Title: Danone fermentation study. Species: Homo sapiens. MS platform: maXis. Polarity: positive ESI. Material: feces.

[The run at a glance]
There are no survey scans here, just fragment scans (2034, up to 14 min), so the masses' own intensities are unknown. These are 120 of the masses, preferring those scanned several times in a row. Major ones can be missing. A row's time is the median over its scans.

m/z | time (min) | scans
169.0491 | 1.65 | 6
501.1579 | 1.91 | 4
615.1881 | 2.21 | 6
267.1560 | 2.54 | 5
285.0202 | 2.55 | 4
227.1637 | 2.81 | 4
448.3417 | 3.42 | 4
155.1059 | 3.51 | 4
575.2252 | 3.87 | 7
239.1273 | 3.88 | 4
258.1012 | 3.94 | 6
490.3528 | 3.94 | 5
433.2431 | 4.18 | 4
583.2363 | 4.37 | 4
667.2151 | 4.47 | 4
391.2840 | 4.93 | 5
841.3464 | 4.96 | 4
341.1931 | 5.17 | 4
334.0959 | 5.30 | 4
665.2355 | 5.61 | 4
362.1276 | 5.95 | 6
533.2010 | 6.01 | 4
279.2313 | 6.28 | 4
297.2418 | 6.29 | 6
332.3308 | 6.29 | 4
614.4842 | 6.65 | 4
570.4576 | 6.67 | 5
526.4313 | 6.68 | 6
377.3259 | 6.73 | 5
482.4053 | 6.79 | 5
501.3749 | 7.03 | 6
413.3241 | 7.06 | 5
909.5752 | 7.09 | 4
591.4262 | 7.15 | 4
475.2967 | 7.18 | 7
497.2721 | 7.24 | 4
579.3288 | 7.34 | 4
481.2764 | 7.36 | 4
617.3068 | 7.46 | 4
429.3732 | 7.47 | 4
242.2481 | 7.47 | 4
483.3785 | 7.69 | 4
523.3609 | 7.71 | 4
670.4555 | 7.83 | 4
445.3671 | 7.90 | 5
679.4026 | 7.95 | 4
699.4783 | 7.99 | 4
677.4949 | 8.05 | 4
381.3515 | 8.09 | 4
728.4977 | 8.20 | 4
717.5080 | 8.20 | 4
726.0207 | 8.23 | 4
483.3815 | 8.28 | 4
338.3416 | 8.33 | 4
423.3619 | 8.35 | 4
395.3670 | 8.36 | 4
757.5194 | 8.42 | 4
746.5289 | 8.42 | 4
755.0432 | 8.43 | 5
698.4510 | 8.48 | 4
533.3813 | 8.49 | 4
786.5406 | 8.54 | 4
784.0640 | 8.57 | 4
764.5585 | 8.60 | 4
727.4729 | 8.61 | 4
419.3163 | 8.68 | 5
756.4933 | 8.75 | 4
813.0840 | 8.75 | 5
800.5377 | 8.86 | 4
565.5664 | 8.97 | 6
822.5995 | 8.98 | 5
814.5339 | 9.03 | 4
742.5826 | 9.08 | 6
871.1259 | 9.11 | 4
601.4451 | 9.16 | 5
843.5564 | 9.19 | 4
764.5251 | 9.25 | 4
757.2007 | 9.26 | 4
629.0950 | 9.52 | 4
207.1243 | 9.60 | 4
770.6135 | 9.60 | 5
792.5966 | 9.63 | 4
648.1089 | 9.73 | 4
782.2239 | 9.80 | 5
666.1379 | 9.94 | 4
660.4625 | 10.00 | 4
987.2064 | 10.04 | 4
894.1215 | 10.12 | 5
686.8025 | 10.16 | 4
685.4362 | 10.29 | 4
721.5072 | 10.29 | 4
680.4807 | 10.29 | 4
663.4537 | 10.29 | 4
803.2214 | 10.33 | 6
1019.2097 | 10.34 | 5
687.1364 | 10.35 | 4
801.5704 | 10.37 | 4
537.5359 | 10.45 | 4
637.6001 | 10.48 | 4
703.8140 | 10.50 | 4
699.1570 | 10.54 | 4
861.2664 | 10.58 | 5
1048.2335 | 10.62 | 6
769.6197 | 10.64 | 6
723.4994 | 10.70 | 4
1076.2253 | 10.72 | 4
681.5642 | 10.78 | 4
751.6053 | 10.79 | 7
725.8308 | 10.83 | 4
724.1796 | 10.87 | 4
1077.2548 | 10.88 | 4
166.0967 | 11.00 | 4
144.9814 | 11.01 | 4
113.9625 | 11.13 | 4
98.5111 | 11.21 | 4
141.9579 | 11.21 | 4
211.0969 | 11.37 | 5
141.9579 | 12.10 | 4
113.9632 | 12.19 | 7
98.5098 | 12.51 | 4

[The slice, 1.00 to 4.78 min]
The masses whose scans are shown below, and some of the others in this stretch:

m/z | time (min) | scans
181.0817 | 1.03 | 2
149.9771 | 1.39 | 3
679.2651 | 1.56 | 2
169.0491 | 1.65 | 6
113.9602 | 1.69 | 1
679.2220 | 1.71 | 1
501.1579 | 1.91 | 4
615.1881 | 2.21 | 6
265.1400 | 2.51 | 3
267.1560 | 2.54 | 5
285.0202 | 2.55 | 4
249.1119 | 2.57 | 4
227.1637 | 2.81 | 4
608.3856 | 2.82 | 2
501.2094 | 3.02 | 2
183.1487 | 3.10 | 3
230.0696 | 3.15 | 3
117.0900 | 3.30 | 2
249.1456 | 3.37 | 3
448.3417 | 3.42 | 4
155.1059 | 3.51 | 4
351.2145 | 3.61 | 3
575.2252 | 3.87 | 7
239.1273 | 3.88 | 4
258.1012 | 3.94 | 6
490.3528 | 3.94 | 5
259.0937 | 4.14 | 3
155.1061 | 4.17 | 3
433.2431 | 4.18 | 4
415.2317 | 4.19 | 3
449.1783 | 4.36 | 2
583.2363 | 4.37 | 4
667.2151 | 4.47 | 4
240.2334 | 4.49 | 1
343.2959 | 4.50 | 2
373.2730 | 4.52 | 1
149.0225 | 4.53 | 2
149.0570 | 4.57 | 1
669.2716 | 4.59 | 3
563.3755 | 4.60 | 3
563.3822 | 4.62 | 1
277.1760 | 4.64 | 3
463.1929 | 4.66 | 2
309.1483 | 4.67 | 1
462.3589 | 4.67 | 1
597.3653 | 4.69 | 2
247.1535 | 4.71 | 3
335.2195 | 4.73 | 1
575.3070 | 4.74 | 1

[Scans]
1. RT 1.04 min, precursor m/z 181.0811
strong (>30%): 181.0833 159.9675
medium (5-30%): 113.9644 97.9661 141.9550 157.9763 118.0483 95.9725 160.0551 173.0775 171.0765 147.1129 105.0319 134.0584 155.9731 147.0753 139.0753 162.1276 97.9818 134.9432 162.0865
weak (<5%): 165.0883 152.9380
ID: Fragments with one fitting formula: 147.0753 C5H11N2O3+.

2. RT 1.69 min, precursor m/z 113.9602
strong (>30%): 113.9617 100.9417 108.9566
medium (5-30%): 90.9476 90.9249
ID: Reads as inorganic or metal-containing ion.

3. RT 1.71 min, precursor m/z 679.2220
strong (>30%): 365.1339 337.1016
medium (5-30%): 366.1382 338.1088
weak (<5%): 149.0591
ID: Ranked ion formulas (unconfirmed): C32H39O16+, score 0.84. If right, neutral C32H38O16, [M+H]+. Under C32H39O16+: fragments: 365.1339 C29H17+, 149.0591 C9H9O2+.

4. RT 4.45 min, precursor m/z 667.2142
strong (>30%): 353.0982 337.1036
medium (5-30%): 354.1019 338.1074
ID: Ranked ion formulas (unconfirmed): C31H40O14P+, score 0.27; C36H36NaO11+, score 0.14.

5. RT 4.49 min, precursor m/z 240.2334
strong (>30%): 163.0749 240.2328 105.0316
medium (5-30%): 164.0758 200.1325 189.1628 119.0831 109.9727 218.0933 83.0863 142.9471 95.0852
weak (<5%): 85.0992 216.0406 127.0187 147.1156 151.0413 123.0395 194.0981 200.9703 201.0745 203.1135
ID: Best ion formula, uncertain: C15H30NO+. Possibly formed in the source. Much of the strong signal is not assigned to this ion.

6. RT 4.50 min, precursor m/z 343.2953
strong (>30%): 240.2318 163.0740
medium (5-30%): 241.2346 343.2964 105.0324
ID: Best ion formula, uncertain: C19H39N2O3+. This scan alone may not settle the call.
Assigned peaks:
343.2964: C19H39N2O3+ (precursor)
240.2318: C15H30NO+
105.0324: C7H5O+

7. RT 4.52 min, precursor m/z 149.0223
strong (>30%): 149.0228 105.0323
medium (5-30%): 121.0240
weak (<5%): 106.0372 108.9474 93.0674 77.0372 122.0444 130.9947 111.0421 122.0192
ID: Composition C8H5O3+; not identified further. This scan alone may not settle the call.

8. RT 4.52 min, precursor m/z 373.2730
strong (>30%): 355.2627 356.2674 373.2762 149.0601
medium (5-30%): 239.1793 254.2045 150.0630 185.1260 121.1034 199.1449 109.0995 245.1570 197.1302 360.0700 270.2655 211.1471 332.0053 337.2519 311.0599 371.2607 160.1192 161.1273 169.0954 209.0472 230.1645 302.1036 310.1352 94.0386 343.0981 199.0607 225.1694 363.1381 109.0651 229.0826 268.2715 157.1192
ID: Precursor loses H2O to 355.2627. Fragments with one fitting formula: 109.0651 C7H9O+.

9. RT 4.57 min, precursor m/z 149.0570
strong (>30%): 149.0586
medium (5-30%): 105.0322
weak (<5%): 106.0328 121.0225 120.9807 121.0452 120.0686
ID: Best ion formula, uncertain: C7H10NaO2+. This scan alone may not settle the call.

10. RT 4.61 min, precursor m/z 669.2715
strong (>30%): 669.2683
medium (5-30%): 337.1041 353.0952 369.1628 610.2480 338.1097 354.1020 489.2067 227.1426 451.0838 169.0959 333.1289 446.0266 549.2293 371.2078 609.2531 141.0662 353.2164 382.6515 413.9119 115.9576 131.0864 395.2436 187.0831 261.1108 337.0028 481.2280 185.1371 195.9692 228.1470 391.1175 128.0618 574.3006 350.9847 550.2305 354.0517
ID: Best ion formula, uncertain: C30H46NaO15+. This scan alone may not settle the call.
Assigned peaks:
669.2683: C30H46NaO15+ (precursor)
574.3006: C28H46O12+•
489.2067: C24H34NaO9+
481.2280: C21H37O12+
451.0838: C18H20NaO12+
395.2436: C22H35O6+
371.2078: C19H31O7+
353.2164: C16H33O8+
333.1289: C16H22NaO6+
228.1470: C14H21NaO+•
227.1426: C16H19O+
128.0618: C10H8+•

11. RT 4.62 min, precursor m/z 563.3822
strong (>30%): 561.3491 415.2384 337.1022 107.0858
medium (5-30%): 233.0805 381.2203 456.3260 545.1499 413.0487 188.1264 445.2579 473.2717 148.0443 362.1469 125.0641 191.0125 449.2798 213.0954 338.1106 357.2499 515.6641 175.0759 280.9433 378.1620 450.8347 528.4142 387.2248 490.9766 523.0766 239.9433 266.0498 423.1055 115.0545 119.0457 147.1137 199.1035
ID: Fragments with one fitting formula: 115.0545 C9H7+, 107.0858 C8H11+.

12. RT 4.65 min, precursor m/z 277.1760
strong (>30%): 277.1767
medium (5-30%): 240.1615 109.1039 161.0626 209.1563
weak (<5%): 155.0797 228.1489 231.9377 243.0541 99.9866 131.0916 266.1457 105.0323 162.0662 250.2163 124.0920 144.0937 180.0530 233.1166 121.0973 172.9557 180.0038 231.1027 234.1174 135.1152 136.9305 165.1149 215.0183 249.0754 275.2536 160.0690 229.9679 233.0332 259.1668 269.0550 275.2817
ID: Best ion formula, uncertain: C15H26NaO3+. This scan alone may not settle the call.

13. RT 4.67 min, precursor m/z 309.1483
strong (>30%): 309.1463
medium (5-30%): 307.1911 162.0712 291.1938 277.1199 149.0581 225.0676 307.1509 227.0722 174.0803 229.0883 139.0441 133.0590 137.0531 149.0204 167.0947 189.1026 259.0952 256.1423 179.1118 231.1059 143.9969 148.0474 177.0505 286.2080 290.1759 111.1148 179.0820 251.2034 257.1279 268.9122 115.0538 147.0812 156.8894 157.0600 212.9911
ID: Best ion formula, uncertain: C20H21O3+. This scan alone may not settle the call.

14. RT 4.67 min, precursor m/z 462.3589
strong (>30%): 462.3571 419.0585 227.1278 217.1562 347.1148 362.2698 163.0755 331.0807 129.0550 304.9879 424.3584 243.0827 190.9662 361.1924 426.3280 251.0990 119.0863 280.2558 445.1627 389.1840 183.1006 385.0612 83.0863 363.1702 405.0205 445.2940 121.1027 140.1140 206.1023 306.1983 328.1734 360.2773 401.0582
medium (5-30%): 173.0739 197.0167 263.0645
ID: Best ion formula, uncertain: C28H48NO4+. This scan alone may not settle the call. Much of the strong signal is not assigned to this ion.

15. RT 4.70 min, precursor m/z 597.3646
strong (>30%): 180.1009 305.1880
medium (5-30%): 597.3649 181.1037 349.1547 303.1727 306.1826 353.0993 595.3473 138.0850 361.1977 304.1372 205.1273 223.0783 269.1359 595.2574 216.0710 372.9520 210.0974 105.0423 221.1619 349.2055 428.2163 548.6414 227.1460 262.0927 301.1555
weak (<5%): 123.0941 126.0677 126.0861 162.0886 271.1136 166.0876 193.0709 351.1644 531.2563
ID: [M+H]+ of C33H48N4O6, probably Stercobilinogen, CCC1C(=O)NC(Cc2[nH]c(Cc3[nH]c(CC4NC(=O)C(C)C4CC)c(C)c3CCC(=O)O)c(CCC(=O)O)c2C)C1C.
Possible structures for C33H48N4O6 [M+H]+ (probability):
Stercobilinogen, CCC1C(=O)NC(Cc2[nH]c(Cc3[nH]c(CC4NC(=O)C(C)C4CC)c(C)c3CCC(=O)O)c(CCC(=O)O)c2C)C1C, p=0.71
something else, p=0.29
Assigned peaks:
597.3649: C33H49N4O6+ (precursor)
428.2163: C23H30N3O5+
353.0993: C18H15N3O5+•
351.1644: C16H23N4O5+
349.1547: C21H21N2O3+
301.1555: C17H21N2O3+
210.0974: C7H16NO6+
180.1009: C10H14NO2+

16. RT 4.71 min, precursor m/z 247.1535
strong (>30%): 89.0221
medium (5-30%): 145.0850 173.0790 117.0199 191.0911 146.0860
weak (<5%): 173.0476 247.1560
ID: Best ion formula, uncertain: C12H23O5+. This scan alone may not settle the call.

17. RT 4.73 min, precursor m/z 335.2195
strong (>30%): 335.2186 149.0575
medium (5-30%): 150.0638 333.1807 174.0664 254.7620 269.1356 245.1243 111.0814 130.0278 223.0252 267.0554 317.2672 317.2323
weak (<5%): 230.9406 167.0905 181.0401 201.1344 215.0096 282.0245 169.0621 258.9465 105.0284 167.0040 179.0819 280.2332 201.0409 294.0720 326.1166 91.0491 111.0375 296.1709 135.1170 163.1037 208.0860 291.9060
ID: Best ion formula, uncertain: C18H32NaO4+. This scan alone may not settle the call.

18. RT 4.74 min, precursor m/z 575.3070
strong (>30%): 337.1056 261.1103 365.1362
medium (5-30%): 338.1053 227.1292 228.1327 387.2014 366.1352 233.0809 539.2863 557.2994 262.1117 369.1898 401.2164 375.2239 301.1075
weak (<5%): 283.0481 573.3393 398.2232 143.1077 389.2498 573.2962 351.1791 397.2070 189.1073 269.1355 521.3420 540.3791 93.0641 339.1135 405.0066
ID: Best ion formula, uncertain: C28H47O12+. This scan alone may not settle the call. Much of the strong signal is not assigned to this ion.

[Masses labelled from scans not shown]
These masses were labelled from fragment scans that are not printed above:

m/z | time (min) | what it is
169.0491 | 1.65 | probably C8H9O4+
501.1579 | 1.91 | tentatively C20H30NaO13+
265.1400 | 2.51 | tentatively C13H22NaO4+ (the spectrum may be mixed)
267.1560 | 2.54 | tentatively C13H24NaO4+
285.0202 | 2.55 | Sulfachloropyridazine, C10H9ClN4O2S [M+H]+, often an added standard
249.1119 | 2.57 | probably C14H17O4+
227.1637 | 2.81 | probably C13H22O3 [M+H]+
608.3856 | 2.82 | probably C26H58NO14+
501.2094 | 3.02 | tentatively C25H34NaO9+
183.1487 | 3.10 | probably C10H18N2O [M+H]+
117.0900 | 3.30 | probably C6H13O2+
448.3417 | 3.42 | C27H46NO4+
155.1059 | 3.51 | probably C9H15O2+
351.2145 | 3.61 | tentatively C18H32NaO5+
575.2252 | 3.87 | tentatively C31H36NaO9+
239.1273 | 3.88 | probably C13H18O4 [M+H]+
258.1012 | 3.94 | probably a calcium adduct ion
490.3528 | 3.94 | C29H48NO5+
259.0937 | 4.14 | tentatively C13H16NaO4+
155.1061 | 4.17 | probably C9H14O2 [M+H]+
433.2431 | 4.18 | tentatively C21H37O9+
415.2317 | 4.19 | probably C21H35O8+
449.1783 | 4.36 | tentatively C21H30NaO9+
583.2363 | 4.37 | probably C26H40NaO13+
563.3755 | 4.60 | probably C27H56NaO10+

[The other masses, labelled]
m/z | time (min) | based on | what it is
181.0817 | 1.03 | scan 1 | unassigned
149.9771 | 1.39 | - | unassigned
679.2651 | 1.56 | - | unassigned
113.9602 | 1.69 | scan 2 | probably an inorganic or metal-containing ion
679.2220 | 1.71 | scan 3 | unassigned
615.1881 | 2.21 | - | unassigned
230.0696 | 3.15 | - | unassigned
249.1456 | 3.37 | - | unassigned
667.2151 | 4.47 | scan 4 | unassigned
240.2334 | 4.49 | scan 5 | tentatively C15H30NO+ (the spectrum may be mixed)
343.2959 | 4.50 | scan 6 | tentatively C19H39N2O3+
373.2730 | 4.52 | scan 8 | unassigned
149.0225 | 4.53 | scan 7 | probably C8H5O3+
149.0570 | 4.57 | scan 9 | tentatively C7H10NaO2+
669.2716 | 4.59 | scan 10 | tentatively C30H46NaO15+
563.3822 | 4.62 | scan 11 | unassigned
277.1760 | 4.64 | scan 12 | tentatively C15H26NaO3+
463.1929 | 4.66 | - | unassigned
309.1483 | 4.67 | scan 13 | tentatively C20H21O3+
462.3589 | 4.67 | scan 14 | tentatively C28H48NO4+ (the spectrum may be mixed)
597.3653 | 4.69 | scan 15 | likely Stercobilinogen, C33H48N4O6 [M+H]+
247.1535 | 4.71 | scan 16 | tentatively C12H23O5+
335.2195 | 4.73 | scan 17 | tentatively C18H32NaO4+
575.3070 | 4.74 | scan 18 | tentatively C28H47O12+ (the spectrum may be mixed)